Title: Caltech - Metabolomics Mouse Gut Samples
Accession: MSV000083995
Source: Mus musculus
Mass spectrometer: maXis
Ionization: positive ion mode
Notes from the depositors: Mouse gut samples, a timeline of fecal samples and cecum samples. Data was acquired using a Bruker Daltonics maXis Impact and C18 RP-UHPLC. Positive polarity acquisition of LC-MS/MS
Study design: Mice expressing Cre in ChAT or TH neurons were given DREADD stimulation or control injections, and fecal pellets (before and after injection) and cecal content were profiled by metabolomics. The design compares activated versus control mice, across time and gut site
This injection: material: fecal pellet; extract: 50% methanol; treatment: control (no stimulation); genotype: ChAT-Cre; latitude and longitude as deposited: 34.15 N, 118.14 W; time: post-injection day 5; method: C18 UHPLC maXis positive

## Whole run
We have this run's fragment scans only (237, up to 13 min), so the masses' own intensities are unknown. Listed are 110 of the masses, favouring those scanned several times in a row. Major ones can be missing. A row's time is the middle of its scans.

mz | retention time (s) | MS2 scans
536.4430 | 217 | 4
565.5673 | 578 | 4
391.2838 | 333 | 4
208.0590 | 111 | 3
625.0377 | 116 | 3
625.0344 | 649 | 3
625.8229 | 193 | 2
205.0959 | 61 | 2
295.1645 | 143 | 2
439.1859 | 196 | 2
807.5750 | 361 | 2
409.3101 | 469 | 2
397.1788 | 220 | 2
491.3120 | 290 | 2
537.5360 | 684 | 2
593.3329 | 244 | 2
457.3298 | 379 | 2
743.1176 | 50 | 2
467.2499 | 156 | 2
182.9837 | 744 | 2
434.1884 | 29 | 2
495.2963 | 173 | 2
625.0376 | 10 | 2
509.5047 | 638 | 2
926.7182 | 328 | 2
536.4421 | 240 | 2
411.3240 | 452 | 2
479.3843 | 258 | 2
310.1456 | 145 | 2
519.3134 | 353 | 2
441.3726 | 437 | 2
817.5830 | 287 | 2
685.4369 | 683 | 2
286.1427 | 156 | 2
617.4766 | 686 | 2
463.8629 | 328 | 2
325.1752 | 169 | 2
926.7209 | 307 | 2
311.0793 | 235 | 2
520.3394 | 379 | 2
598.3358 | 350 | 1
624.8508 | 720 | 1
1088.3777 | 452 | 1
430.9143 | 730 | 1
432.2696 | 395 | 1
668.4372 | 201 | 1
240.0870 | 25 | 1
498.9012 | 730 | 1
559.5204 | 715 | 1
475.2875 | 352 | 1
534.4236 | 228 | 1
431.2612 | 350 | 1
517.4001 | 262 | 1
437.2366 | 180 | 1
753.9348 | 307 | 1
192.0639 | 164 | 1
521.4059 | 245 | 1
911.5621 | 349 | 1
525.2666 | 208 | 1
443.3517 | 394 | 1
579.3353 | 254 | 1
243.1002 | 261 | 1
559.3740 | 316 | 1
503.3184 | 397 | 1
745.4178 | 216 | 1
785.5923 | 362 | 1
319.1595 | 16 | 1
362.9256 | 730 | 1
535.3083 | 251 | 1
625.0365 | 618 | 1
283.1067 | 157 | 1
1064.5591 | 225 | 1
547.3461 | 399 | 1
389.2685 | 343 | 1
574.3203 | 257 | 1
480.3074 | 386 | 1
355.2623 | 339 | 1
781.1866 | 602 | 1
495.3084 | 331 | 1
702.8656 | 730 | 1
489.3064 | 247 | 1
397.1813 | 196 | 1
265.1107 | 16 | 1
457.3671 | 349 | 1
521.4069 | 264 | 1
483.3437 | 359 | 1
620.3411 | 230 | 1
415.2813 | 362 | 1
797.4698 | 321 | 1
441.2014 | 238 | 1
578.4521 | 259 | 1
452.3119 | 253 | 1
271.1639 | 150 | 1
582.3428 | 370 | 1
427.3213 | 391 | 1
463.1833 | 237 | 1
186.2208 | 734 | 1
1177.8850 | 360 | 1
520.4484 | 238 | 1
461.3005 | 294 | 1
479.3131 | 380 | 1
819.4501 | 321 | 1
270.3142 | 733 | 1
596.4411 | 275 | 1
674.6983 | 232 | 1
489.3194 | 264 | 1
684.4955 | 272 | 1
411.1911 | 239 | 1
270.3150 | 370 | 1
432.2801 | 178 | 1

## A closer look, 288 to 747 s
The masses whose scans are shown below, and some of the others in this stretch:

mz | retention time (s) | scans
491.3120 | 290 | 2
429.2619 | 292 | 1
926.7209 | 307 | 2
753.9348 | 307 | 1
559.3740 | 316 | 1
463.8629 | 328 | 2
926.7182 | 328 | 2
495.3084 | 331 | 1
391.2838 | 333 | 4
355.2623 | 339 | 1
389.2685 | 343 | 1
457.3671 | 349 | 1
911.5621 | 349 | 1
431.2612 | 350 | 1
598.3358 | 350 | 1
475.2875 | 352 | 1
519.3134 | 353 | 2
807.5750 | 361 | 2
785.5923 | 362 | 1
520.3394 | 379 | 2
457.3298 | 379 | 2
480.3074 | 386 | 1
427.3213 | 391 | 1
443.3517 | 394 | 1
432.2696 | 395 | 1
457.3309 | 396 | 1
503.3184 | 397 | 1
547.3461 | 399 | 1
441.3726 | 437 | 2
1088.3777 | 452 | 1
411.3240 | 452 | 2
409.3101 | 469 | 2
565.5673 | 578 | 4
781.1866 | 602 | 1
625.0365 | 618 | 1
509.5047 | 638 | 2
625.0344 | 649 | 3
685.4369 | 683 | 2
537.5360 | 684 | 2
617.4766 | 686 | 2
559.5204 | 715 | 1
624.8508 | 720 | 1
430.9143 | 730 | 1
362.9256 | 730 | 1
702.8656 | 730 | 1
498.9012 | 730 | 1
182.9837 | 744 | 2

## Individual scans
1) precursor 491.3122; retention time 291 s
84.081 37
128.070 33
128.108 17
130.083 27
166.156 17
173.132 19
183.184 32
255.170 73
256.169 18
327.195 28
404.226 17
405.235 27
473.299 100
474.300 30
Tentative composition C27H43N2O6+.
Peaks:
  m/z 84.081 C5H10N+
  m/z 128.070 C6H10NO2+
  m/z 173.132 C13H17+
  m/z 183.184 C11H23N2+
  m/z 255.170 C13H23N2O3+
  m/z 256.169 C17H22NO+
  m/z 327.195 C21H27O3+ (C6H16N2O3 lost)
  m/z 404.226 C22H32N2O5+•
  m/z 405.235 C22H33N2O5+ (C5H10O lost)
  m/z 473.299 C27H41N2O5+ (H2O lost)

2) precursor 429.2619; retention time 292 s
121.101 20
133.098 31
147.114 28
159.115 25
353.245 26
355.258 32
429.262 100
Likely formula C24H38O5 ([M+Na]+, ion C24H38NaO5+).
Peaks:
  m/z 121.101 C9H13+
  m/z 159.115 C12H15+
  m/z 355.258 C22H36NaO2+ (C2H2O3 lost)
  m/z 429.262 C24H38NaO5+ (precursor)

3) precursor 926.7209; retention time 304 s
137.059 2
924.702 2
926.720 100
Tentative composition C60H96NO6+. A better scan would help confirm this.

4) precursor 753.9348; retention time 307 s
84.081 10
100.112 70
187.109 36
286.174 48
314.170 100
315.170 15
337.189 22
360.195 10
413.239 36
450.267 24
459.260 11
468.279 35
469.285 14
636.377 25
Fragments with one fitting formula: 100.112 C6H14N+, 84.081 C5H10N+.

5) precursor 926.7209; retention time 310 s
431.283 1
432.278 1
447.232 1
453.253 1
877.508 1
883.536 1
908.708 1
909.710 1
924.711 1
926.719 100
Tentative composition C60H96NO6+.
Peaks:
  m/z 432.278 C33H36+•
  m/z 447.232 C32H31O2+
  m/z 453.253 C35H33+
  m/z 908.708 C60H94NO5+ (H2O lost)
  m/z 909.710 C60H95NO5+•
  m/z 926.719 C60H96NO6+ (precursor)

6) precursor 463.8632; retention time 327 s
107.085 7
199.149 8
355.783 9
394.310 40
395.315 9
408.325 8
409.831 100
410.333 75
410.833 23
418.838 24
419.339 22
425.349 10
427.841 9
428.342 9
Mass differences fit CH3NO to 418.838, 3 H2O to 409.831. Fragments with one fitting formula: 107.085 C8H11+.

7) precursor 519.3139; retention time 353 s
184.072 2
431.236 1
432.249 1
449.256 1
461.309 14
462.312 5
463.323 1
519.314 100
Tentatively CCCCCCCCOCCOCCOCCOCCOCCOCCOCCOCC(=O)O (C24H48O10, [M+Na]+).
Structure candidates for C24H48O10 [M+Na]+, most likely first:
  CCCCCCCCOCCOCCOCCOCCOCCOCCOCCOCC(=O)O, p=58%
  something else, p=42%

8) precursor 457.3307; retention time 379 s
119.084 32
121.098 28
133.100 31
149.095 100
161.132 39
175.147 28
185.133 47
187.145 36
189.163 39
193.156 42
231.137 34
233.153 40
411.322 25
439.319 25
Likely formula C29H44O4 ([M+H]+, ion C29H45O4+).
Peaks:
  m/z 119.084 C9H11+
  m/z 133.100 C10H13+
  m/z 149.095 C10H13O+
  m/z 161.132 C12H17+
  m/z 175.147 C13H19+
  m/z 185.133 C14H17+
  m/z 189.163 C14H21+
  m/z 193.156 C13H21O+
  m/z 231.137 C15H19O2+
  m/z 233.153 C15H21O2+
  m/z 411.322 C28H43O2+ (CH2O2 lost)
  m/z 439.319 C29H43O3+ (H2O lost)
Structure candidates for C29H44O4 [M+H]+, most likely first:
  30-Norhederagenin, C=C1CCC2(C(=O)O)CCC3(C)C(=CCC4C5(C)CCC(O)C(C)(CO)C5CCC43C)C2C1, p=11%
  CC(C)=CCCC1=C2C(CC3(C)C2CC(O)C2C4(C)CCC(O)C(C)C4CCC23C)OC1=O, p=4%
  something else, p=85%

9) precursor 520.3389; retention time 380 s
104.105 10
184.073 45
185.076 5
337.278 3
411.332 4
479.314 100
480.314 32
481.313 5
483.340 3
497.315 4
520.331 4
Composition C26H51NO7P+; not identified further. Class: Glycerophospholipids.
Peaks:
  m/z 184.073 C5H15NO4P+
  m/z 479.314 C24H48O7P+ (C2H3N lost)
  m/z 520.331 C26H51NO7P+ (precursor)

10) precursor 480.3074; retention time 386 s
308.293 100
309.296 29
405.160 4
Likely formula C23H46NO7P ([M+H]+, ion C23H47NO7P+). Class: Glycerophospholipids.
Peaks:
  m/z 308.293 C20H38NO+ (C3H9O6P lost)
Structure candidates for C23H46NO7P [M+H]+, most likely first:
  GP-NAE 18:1, CCCCCCCCC=CCCCCCCCC(=O)NCCOP(=O)(O)OCC(O)CO, p=76%
  CCCCCCCCCCCCCCCC=CC(=O)C(CN)OP(=O)(O)OCC(O)CO, p=7%
  something else, p=17%

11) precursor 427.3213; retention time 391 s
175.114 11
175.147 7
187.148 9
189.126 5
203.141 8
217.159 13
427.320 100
Tentative composition C28H43O3+.
Peaks:
  m/z 175.147 C13H19+
  m/z 187.148 C14H19+
  m/z 189.126 C13H17O+
  m/z 203.141 C14H19O+
  m/z 217.159 C15H21O+
  m/z 427.320 C28H43O3+ (precursor)

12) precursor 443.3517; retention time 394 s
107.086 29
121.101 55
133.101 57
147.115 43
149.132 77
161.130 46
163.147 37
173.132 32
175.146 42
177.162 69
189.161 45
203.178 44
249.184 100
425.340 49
Likely formula C29H46O3 ([M+H]+, ion C29H47O3+).
Peaks:
  m/z 121.101 C9H13+
  m/z 133.101 C10H13+
  m/z 149.132 C11H17+
  m/z 161.130 C12H17+
  m/z 163.147 C12H19+
  m/z 173.132 C13H17+
  m/z 175.146 C13H19+
  m/z 177.162 C13H21+
  m/z 203.178 C15H23+
  m/z 249.184 C16H25O2+ (C13H22O lost)
  m/z 425.340 C29H45O2+ (H2O lost)

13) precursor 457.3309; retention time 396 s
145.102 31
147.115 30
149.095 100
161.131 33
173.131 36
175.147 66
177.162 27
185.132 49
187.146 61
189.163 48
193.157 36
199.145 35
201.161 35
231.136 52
Likely formula C29H44O4 ([M+H]+, ion C29H45O4+).
Peaks:
  m/z 147.115 C11H15+
  m/z 149.095 C10H13O+
  m/z 161.131 C12H17+
  m/z 173.131 C13H17+
  m/z 175.147 C13H19+
  m/z 177.162 C13H21+
  m/z 185.132 C14H17+
  m/z 187.146 C14H19+
  m/z 189.163 C14H21+
  m/z 193.157 C13H21O+
  m/z 201.161 C15H21+
  m/z 231.136 C15H19O2+
Structure candidates for C29H44O4 [M+H]+, most likely first:
  30-Norhederagenin, C=C1CCC2(C(=O)O)CCC3(C)C(=CCC4C5(C)CCC(O)C(C)(CO)C5CCC43C)C2C1, p=11%
  CC(C)=CCCC1=C2C(CC3(C)C2CC(O)C2C4(C)CCC(O)C(C)C4CCC23C)OC1=O, p=4%
  something else, p=85%

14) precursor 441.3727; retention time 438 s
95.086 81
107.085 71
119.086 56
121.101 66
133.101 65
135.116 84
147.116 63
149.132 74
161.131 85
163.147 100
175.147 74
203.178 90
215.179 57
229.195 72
Neutral formula C30H48O2 ([M+H]+); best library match Soyaspongenol C, SMILES CC1(C)C=CC2(C)CCC3(C)C(=CCC4C5(C)CCC(O)C(C)(CO)C5CCC43C)C2C1.
Peaks:
  m/z 95.086 C7H11+
  m/z 107.085 C8H11+
  m/z 119.086 C9H11+
  m/z 121.101 C9H13+
  m/z 133.101 C10H13+
  m/z 135.116 C10H15+
  m/z 147.116 C11H15+
  m/z 149.132 C11H17+
  m/z 161.131 C12H17+
  m/z 163.147 C12H19+
  m/z 175.147 C13H19+
  m/z 203.178 C15H23+
  m/z 215.179 C16H23+
  m/z 229.195 C17H25+

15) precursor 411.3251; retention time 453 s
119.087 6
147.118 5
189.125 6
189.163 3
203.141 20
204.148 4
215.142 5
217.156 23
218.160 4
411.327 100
Composition C28H43O2+; not identified further.
Peaks:
  m/z 189.125 C13H17O+
  m/z 189.163 C14H21+
  m/z 203.141 C14H19O+
  m/z 215.142 C15H19O+ (C13H24O lost)
  m/z 217.156 C15H21O+ (C13H22O lost)
  m/z 411.327 C28H43O2+ (precursor)

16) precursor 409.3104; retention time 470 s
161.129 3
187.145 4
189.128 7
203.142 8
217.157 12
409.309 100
Composition C28H41O2+; not identified further.
Peaks:
  m/z 203.142 C14H19O+
  m/z 217.157 C15H21O+ (C13H20O lost)
  m/z 409.309 C28H41O2+ (precursor)

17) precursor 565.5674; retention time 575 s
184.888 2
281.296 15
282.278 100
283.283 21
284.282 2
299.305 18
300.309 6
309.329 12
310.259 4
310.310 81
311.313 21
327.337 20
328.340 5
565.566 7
Likely N-[2-(hexadecanoylamino)ethyl]octadecanamide, CCCCCCCCCCCCCCCCCC(=O)NCCNC(=O)CCCCCCCCCCCCCCC or a close isomer (C36H72N2O2, [M+H]+).
Peaks:
  m/z 282.278 C18H36NO+
  m/z 299.305 C18H39N2O+
  m/z 310.310 C20H40NO+
  m/z 327.337 C20H43N2O+
  m/z 565.566 C36H73N2O2+ (precursor)

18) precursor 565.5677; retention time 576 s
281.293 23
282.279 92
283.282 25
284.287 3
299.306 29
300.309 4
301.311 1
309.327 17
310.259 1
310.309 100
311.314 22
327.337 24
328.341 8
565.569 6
Likely N-[2-(hexadecanoylamino)ethyl]octadecanamide, CCCCCCCCCCCCCCCCCC(=O)NCCNC(=O)CCCCCCCCCCCCCCC or a close isomer (C36H72N2O2, [M+H]+).
Peaks:
  m/z 281.293 C18H37N2+
  m/z 282.279 C18H36NO+
  m/z 299.306 C18H39N2O+
  m/z 310.309 C20H40NO+
  m/z 327.337 C20H43N2O+
  m/z 565.569 C36H73N2O2+ (precursor)

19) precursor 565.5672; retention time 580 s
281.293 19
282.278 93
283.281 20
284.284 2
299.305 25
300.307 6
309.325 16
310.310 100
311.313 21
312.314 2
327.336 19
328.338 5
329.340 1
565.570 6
Likely N-[2-(hexadecanoylamino)ethyl]octadecanamide, CCCCCCCCCCCCCCCCCC(=O)NCCNC(=O)CCCCCCCCCCCCCCC or a close isomer (C36H72N2O2, [M+H]+).
Peaks:
  m/z 281.293 C18H37N2+
  m/z 282.278 C18H36NO+
  m/z 299.305 C18H39N2O+
  m/z 309.325 C20H41N2+
  m/z 310.310 C20H40NO+
  m/z 327.336 C20H43N2O+

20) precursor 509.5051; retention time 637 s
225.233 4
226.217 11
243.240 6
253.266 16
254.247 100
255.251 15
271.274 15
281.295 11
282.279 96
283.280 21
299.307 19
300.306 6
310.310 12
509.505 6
Tentatively N-[2-(tetradecanoylamino)ethyl]hexadecanamide, CCCCCCCCCCCCCCCC(=O)NCCNC(=O)CCCCCCCCCCCCC or a related isomer (C32H64N2O2, [M+H]+). Class: Fatty Acyls.
Peaks:
  m/z 226.217 C14H28NO+
  m/z 243.240 C14H31N2O+
  m/z 254.247 C16H32NO+
  m/z 271.274 C16H35N2O+
  m/z 281.295 C18H37N2+
  m/z 282.279 C18H36NO+
  m/z 310.310 C20H40NO+ (C12H25NO lost)
  m/z 509.505 C32H65N2O2+ (precursor)

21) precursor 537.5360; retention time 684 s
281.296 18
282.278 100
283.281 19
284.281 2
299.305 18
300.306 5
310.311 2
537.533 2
Tentatively N-[2-(hexadecanoylamino)ethyl]hexadecanamide, CCCCCCCCCCCCCCCC(=O)NCCNC(=O)CCCCCCCCCCCCCCC or a related isomer (C34H68N2O2, [M+H]+).
Peaks:
  m/z 281.296 C18H37N2+
  m/z 282.278 C18H36NO+
  m/z 299.305 C18H39N2O+
  m/z 537.533 C34H69N2O2+ (precursor)

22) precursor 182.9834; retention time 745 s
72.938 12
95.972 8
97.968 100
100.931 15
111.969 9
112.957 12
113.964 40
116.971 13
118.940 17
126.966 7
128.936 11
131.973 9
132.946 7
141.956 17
Likely inorganic or metal-containing ion.

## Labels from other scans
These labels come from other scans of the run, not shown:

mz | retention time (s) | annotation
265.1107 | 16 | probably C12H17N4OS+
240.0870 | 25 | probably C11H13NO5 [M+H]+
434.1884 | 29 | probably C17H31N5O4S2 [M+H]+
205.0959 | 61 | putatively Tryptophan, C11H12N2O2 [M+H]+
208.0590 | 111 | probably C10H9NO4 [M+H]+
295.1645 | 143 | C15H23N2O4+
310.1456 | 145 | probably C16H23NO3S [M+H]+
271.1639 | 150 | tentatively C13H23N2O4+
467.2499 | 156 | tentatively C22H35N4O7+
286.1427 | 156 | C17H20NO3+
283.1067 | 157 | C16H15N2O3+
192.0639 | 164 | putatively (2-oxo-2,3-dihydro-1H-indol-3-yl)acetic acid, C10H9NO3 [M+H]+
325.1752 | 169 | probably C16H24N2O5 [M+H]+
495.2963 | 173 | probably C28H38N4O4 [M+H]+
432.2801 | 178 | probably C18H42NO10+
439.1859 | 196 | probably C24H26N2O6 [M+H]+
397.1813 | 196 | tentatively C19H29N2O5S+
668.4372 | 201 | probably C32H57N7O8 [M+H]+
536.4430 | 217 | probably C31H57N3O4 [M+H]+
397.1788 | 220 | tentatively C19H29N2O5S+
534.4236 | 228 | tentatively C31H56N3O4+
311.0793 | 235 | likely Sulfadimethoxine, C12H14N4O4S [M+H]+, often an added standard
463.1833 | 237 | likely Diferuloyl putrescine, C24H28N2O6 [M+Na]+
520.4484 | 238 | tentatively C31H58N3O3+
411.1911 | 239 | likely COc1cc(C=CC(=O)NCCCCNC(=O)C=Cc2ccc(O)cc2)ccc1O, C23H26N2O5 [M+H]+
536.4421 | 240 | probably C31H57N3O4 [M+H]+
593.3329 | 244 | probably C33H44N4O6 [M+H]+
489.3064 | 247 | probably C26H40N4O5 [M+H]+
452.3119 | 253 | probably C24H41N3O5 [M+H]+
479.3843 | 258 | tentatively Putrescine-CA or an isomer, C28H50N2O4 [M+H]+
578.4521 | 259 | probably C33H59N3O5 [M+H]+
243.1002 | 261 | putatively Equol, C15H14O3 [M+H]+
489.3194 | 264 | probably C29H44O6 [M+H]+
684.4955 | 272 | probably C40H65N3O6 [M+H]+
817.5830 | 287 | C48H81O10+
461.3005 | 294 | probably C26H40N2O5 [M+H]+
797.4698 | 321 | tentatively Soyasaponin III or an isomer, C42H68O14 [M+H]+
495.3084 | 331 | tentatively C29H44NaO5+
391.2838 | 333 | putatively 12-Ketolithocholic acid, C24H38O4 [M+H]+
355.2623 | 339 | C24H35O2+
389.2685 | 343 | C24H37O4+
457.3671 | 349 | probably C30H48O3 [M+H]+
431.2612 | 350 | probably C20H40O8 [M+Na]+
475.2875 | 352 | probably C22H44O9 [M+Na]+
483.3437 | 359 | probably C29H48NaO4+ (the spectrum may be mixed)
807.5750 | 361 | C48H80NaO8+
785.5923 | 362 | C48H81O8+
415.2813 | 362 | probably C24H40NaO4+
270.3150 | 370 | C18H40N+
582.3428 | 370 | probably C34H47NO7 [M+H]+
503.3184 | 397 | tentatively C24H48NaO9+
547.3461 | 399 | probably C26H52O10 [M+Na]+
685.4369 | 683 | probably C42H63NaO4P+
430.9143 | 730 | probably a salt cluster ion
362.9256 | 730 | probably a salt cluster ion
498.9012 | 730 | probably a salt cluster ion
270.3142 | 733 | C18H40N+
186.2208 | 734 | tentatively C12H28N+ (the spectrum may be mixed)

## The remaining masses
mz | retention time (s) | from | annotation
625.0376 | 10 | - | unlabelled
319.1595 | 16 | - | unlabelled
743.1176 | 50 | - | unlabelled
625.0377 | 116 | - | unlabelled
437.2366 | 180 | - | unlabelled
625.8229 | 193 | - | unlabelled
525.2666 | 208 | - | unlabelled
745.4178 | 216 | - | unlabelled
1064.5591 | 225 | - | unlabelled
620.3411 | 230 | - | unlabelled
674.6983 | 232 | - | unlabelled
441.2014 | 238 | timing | probably [M+H]+ of the molecule that gives 463.1833 (likely Diferuloyl putrescine)
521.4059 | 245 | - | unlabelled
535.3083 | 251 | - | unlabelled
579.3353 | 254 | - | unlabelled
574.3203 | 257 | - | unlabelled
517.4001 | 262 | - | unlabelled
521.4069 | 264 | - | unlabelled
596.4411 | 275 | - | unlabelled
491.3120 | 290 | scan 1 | tentatively C27H43N2O6+
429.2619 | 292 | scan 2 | probably C24H38O5 [M+Na]+
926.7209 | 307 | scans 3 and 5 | tentatively C60H96NO6+
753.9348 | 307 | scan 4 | unlabelled
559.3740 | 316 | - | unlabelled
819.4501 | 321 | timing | probably [M+Na]+ of the molecule that gives 797.4698 (tentatively Soyasaponin III or an isomer)
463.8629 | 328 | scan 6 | unlabelled
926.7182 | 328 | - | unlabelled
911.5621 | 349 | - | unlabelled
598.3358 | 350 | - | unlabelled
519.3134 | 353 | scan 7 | tentatively CCCCCCCCOCCOCCOCCOCCOCCOCCOCCOCC(=O)O, C24H48O10 [M+Na]+, usually a lab contaminant
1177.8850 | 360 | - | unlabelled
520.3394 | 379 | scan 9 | C26H51NO7P+
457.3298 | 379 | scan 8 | probably C29H44O4 [M+H]+
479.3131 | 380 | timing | probably [M+Na]+ of the molecule that gives 457.3298 (C29H44O4)
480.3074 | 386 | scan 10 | probably C23H46NO7P [M+H]+
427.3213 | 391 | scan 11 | tentatively C28H43O3+
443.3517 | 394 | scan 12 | probably C29H46O3 [M+H]+
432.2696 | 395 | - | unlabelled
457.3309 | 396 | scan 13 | probably C29H44O4 [M+H]+
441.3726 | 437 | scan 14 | putatively Soyaspongenol C, C30H48O2 [M+H]+
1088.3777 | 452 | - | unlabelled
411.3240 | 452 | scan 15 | C28H43O2+
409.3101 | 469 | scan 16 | C28H41O2+
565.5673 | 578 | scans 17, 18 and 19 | likely N-[2-(hexadecanoylamino)ethyl]octadecanamide or an isomer, C36H72N2O2 [M+H]+, usually a lab contaminant
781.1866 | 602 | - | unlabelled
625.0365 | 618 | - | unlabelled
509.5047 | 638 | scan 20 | tentatively N-[2-(tetradecanoylamino)ethyl]hexadecanamide or an isomer, C32H64N2O2 [M+H]+, usually a lab contaminant
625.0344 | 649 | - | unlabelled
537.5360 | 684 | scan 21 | tentatively N-[2-(hexadecanoylamino)ethyl]hexadecanamide or an isomer, C34H68N2O2 [M+H]+, usually a lab contaminant
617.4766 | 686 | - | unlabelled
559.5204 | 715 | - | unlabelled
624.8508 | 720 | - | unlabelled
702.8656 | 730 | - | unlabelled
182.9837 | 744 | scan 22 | probably an inorganic or metal-containing ion

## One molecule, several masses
- At 237 s, 2 masses probably come from one molecule, likely Diferuloyl putrescine (C24H28N2O6): 463.1833 [M+Na]+ and 441.2014 [M+H]+.
- At 321 s, 2 masses probably come from one molecule, tentatively Soyasaponin III or an isomer (C42H68O14): 797.4698 [M+H]+ and 819.4501 [M+Na]+.
- At 379 s, 2 masses probably come from one molecule, C29H44O4: 457.3298 [M+H]+ and 479.3131 [M+Na]+.